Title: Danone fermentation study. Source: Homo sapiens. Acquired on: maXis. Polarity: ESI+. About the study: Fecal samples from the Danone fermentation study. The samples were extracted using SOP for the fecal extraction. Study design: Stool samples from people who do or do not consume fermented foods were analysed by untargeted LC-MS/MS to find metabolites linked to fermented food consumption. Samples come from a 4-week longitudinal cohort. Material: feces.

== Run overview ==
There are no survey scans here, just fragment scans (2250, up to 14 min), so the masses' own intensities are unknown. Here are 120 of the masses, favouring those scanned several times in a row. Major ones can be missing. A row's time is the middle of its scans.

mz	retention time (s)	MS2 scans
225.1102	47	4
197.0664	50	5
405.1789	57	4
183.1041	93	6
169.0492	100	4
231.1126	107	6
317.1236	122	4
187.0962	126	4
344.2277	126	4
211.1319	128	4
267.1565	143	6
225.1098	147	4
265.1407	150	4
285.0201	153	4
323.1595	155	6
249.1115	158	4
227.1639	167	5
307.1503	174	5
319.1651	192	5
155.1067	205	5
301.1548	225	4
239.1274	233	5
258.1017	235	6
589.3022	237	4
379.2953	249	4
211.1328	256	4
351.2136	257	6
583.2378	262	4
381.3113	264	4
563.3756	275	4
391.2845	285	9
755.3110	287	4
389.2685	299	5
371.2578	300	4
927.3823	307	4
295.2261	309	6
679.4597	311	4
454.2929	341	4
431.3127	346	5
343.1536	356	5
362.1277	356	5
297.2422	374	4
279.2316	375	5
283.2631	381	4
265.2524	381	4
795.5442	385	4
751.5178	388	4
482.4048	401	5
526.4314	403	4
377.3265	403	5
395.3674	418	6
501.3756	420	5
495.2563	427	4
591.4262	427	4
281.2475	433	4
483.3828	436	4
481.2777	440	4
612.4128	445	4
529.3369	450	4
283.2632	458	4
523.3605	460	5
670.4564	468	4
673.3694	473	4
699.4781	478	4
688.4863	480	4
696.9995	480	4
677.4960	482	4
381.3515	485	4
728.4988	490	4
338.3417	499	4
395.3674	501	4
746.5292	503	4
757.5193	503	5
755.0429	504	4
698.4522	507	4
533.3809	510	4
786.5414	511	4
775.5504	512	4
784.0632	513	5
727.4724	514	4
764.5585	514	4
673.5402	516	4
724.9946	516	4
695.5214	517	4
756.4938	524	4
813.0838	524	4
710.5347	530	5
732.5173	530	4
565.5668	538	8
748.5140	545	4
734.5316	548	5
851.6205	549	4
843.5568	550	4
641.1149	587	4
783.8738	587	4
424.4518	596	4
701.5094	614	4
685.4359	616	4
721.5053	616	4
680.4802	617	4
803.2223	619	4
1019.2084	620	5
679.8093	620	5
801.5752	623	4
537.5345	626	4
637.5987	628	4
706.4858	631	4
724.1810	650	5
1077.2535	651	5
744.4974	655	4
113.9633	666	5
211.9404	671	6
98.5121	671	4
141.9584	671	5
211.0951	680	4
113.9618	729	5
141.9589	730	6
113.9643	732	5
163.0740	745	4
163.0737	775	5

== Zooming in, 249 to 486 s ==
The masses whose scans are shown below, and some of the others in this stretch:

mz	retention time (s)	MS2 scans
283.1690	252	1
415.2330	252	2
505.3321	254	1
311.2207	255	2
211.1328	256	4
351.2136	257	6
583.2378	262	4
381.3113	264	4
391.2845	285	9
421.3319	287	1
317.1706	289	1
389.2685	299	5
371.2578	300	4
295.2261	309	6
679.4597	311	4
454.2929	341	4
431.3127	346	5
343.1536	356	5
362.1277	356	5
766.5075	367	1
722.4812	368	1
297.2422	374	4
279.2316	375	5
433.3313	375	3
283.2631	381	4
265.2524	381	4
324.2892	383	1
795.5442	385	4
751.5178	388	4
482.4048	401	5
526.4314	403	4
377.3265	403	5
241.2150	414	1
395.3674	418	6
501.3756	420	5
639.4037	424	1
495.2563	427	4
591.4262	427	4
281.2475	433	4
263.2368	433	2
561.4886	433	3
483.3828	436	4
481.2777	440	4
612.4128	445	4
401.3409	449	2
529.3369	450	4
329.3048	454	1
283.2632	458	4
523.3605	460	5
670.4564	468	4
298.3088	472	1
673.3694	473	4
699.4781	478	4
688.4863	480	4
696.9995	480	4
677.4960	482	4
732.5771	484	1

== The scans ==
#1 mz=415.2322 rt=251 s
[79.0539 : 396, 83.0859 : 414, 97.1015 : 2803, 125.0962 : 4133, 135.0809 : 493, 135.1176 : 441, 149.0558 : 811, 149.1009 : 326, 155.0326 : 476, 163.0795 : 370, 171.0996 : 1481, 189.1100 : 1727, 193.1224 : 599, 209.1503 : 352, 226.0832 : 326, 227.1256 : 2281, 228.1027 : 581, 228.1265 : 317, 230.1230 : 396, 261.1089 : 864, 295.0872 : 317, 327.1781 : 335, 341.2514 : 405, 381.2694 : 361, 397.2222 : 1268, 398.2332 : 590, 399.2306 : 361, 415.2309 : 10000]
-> The ion is C21H35O8+. This scan alone may not settle the call. Confidence 0.91.

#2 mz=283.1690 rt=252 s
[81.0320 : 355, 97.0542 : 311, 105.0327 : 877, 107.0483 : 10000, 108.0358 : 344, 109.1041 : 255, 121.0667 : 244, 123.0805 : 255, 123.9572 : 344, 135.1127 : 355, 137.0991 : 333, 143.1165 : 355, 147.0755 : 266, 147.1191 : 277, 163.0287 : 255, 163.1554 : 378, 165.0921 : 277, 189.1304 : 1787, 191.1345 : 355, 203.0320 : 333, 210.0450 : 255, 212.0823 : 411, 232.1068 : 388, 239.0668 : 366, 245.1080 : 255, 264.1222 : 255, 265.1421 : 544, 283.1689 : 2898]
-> Fragments: 107.0483 C7H7O+, 105.0327 C7H5O+. Ion C19H23O2+, likely [M+H]+ of C19H22O2; structure open. Confidence 0.80.

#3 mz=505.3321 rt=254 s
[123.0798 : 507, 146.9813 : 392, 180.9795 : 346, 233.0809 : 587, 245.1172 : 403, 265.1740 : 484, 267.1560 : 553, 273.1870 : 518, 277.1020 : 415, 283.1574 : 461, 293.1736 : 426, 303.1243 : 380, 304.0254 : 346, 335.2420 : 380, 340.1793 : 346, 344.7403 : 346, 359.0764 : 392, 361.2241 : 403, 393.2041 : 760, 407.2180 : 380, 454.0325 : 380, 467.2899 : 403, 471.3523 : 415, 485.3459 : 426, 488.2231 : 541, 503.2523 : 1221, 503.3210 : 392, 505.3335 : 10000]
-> Tentative composition C24H50NaO9+. This ion alone may not settle the call.

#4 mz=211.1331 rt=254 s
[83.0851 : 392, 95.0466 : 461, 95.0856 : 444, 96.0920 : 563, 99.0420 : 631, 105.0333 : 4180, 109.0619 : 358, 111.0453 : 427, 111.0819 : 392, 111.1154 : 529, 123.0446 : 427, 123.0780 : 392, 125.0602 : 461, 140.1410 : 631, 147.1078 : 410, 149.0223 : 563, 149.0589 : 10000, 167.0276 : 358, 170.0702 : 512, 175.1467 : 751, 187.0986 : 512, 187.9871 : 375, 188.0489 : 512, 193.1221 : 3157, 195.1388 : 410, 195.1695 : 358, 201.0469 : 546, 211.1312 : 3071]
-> Peaks explained: 193.1221 C12H17O2+, 149.0589 C9H9O2+, 105.0333 C7H5O+. Ion C12H19O3+, likely [M+H]+ of C12H18O3; structure open. Confidence 0.73.

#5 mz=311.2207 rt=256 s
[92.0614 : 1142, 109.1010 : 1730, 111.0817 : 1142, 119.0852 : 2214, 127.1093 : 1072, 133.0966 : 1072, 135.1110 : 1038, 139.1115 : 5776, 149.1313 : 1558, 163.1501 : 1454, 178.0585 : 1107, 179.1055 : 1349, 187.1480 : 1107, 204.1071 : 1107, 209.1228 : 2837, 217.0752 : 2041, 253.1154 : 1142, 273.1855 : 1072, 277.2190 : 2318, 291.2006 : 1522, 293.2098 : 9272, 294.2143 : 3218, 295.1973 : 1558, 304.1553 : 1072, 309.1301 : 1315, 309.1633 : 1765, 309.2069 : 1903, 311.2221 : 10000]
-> Fragments: 293.2098 C18H29O3+, 179.1055 C11H15O2+, 149.1313 C11H17+, 139.1115 C9H15O+, 119.0852 C9H11+, 109.1010 C8H13+. Tentative composition C18H31O4+.

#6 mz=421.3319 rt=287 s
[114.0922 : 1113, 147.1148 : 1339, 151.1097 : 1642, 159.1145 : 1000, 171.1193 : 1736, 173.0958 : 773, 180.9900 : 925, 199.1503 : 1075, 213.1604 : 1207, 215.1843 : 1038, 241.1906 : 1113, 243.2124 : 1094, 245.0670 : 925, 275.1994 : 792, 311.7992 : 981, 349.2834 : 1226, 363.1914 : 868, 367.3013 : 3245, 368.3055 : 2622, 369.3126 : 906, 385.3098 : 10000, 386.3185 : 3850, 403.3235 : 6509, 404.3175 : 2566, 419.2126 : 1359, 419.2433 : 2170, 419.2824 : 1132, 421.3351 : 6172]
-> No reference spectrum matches. No confident formula. Precursor loses 2 H2O to 385.3098, 3 H2O to 367.3013.

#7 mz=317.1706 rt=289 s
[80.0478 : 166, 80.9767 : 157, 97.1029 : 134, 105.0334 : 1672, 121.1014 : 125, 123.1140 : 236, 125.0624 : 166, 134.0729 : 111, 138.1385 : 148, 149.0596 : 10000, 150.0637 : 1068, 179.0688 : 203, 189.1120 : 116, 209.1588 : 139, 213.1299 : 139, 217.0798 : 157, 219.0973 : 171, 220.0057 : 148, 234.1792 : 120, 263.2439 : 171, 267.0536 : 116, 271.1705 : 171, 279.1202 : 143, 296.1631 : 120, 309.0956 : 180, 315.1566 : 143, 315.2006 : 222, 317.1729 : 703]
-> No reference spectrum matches. Formula candidates: C14H25N2O6+, score 0.13.

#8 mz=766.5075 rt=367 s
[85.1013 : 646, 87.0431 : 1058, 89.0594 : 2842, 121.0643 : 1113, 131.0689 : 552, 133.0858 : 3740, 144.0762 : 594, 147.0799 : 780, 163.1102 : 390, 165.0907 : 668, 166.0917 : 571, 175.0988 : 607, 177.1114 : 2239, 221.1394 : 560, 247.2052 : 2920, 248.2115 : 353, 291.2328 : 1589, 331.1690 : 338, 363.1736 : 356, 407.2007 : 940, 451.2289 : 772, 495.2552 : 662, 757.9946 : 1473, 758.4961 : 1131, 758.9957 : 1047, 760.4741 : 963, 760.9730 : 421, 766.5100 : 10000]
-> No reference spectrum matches. No confident formula. Fragments with one fitting formula: 144.0762 C5H10N3O2+, 89.0594 C4H9O2+, 87.0431 C4H7O2+, 85.1013 C6H13+. Often a marker: 89.0594 (polyethylene glycol unit); isomers are possible.

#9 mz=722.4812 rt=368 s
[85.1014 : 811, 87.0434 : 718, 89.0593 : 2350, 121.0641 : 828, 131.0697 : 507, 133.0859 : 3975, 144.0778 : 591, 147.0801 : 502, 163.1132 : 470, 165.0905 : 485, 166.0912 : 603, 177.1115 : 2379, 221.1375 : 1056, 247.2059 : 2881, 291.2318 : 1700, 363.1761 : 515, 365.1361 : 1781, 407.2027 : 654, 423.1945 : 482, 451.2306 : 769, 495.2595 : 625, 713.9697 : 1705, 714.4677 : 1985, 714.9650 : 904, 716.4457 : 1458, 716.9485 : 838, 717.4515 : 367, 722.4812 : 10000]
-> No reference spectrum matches. Formula candidates: C40H68NO10+, score 0.10. Fragments with one fitting formula: 133.0859 C6H13O3+, 89.0593 C4H9O2+, 87.0434 C4H7O2+, 85.1014 C6H13+. Often a marker: 133.0859 (polyethylene glycol unit), 89.0593 (polyethylene glycol unit); isomers are possible.

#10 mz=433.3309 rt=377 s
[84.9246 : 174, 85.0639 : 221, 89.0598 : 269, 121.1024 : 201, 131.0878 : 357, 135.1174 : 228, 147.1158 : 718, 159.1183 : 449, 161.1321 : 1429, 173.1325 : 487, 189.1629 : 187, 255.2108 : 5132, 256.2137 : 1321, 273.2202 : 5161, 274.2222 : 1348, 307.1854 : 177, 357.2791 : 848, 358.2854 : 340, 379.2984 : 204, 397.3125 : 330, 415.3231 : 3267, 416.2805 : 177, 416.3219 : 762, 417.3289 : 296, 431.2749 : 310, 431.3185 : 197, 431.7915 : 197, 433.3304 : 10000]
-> Assigned ions: 357.2791 C24H37O2+, 273.2202 C19H29O+, 255.2108 C19H27+, 161.1321 C12H17+. Ion C27H45O4+, likely [M+H]+ of C27H44O4; structure open. Confidence 0.96.

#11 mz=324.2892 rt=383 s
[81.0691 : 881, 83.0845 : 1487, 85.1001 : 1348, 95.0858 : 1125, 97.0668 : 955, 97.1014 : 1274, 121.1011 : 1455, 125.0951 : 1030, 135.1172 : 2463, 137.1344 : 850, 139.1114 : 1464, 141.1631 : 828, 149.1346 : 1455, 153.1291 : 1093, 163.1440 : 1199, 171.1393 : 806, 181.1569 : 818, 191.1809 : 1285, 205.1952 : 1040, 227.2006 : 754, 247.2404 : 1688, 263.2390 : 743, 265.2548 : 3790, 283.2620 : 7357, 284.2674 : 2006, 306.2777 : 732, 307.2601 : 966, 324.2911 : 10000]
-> Peaks explained: 283.2620 C18H35O2+, 247.2404 C18H31+, 135.1172 C10H15+. The ion is C20H38NO2+. Confidence 0.98.

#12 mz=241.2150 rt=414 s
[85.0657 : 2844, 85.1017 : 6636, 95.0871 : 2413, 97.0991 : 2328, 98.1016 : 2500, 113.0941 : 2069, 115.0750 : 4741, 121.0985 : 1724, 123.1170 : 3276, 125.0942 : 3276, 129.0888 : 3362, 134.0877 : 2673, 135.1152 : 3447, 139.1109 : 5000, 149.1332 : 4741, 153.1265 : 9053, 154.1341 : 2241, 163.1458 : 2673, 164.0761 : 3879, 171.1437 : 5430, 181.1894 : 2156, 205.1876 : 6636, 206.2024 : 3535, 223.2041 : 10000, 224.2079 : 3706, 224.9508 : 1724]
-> Assigned product ions: 223.2041 C15H27O+, 153.1265 C10H17O+. Tentative composition C15H29O2+.

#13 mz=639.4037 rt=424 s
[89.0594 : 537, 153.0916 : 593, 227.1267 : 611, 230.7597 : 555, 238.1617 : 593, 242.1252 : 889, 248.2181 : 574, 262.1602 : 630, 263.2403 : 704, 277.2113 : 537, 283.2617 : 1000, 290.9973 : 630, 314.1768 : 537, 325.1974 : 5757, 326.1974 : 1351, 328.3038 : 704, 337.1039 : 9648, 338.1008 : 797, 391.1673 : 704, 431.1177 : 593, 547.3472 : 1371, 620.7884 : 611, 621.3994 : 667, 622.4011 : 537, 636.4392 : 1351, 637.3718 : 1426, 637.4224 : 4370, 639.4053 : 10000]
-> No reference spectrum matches. No confident formula. Fragments with one fitting formula: 153.0916 C9H13O2+, 89.0594 C4H9O2+.

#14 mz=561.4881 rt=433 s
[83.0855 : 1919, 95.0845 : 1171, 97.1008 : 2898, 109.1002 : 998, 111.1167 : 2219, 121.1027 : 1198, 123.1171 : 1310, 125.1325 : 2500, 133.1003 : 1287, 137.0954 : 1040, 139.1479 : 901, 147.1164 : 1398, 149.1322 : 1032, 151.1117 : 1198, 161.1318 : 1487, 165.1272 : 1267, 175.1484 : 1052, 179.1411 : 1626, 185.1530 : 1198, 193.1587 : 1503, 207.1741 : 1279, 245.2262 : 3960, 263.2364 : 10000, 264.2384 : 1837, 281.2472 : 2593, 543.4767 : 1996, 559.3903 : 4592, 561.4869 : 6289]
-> Assigned product ions: 281.2472 C18H33O2+, 263.2364 C18H31O+, 245.2262 C18H29+, 97.1008 C7H13+. The ion is C36H65O4+. Confidence 1.00.

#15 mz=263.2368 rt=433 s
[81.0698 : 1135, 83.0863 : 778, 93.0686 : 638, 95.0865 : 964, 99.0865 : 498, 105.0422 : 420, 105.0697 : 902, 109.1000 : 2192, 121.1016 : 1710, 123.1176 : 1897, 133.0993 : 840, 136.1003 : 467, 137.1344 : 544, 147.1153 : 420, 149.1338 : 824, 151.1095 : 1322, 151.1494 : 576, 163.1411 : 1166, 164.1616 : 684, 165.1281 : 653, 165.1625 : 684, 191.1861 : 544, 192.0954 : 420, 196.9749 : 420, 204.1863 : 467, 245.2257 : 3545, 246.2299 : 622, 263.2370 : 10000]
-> Assigned product ions: 245.2257 C18H29+, 123.1176 C9H15+, 121.1016 C9H13+, 109.1000 C8H13+. The ion is C18H31O+. Possibly formed in the source. Confidence 1.00.

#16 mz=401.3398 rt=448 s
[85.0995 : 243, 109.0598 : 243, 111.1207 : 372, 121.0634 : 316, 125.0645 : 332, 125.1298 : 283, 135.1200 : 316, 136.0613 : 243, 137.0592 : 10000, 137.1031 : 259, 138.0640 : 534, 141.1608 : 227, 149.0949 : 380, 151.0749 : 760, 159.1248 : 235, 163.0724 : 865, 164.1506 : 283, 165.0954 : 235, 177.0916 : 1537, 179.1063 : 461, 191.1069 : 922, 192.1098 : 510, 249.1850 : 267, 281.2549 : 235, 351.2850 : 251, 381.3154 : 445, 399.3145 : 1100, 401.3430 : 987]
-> Peaks explained: 191.1069 C12H15O2+, 179.1063 C11H15O2+, 177.0916 C11H13O2+, 151.0749 C9H11O2+, 137.0592 C8H9O2+. The ion is C27H45O2+. Confidence 0.99. Class: Prenol lipids.

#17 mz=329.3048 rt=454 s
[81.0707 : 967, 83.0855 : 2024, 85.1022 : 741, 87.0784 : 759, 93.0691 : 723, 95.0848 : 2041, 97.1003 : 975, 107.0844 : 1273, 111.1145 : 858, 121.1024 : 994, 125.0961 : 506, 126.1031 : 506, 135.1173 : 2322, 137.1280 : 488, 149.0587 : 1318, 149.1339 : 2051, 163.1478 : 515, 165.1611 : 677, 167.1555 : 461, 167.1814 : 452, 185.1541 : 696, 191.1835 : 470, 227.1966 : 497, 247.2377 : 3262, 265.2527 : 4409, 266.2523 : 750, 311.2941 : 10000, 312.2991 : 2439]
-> Ion C20H41O3+, likely [M+H]+ of C20H40O3; structure open. Confidence 0.97. Class: Fatty Acyls.
Structure candidates for C20H40O3 [M+H]+, most likely first: ethyl 12-hydroxyoctadecanoate, CCCCCCC(O)CCCCCCCCCCC(=O)OCC: 0.09; ethyl 10-hydroxyoctadecanoate, CCCCCCCCC(O)CCCCCCCCC(=O)OCC: 0.07; ethyl 9-hydroxyoctadecanoate, CCCCCCCCCC(O)CCCCCCCC(=O)OCC: 0.06; not listed: 0.78

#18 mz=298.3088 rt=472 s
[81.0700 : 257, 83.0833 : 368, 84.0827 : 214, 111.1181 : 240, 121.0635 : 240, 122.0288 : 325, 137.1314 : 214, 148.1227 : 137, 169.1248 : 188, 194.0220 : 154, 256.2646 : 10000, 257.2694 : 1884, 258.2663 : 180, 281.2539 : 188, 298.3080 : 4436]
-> Ion C19H40NO+, likely [M+H]+ of C19H39NO; structure open. Confidence 0.87.

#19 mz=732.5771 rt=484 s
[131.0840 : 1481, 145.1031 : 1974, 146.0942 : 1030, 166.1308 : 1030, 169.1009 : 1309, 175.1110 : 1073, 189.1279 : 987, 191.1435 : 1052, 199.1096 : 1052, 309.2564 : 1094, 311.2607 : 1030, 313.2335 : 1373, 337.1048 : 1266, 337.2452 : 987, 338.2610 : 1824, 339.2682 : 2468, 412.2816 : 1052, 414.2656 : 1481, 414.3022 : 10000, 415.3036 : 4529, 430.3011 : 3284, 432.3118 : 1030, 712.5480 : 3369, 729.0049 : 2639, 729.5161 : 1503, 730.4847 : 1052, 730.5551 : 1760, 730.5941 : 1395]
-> Fragments: 414.3022 C26H40NO3+, 339.2682 C24H35O+, 309.2564 C23H33+, 169.1009 C13H13+. Tentative composition C44H78NO7+. Confidence 0.61.

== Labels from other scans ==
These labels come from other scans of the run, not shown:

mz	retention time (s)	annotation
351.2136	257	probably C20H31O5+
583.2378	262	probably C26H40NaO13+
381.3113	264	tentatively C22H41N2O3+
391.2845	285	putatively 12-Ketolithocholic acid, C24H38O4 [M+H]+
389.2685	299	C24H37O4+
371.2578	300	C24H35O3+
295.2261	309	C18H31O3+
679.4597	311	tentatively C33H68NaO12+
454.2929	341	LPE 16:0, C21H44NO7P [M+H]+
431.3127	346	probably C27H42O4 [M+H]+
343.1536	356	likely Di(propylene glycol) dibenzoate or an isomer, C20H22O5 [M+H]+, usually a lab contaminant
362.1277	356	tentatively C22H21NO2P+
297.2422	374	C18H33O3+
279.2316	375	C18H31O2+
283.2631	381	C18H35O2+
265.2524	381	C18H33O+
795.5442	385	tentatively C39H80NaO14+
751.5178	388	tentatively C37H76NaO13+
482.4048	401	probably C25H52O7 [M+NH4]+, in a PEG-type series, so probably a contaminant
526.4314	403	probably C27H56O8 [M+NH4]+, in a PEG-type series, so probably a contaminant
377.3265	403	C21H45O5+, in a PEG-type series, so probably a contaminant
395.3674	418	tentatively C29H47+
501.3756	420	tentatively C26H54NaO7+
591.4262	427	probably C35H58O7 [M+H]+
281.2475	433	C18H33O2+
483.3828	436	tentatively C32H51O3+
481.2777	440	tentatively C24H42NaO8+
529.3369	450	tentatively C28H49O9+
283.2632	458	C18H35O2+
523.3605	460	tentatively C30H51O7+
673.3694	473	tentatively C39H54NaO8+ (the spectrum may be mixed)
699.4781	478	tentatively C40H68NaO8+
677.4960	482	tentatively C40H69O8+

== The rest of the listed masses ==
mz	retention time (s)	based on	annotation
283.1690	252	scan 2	probably C19H22O2 [M+H]+
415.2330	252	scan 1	probably C21H35O8+
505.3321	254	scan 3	tentatively C24H50NaO9+
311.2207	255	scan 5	tentatively C18H31O4+
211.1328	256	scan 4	probably C12H18O3 [M+H]+
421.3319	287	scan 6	not assigned
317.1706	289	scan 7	not assigned
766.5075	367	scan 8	not assigned
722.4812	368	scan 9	not assigned
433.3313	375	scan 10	probably C27H44O4 [M+H]+
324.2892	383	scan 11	C20H38NO2+
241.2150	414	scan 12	tentatively C15H29O2+
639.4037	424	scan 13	not assigned
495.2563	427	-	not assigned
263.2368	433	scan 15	C18H31O+
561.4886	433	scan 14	C36H65O4+
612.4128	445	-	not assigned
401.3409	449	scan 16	C27H45O2+
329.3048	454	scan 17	probably C20H40O3 [M+H]+
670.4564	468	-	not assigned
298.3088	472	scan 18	probably C19H39NO [M+H]+
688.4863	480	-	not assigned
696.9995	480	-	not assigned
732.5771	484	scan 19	tentatively C44H78NO7+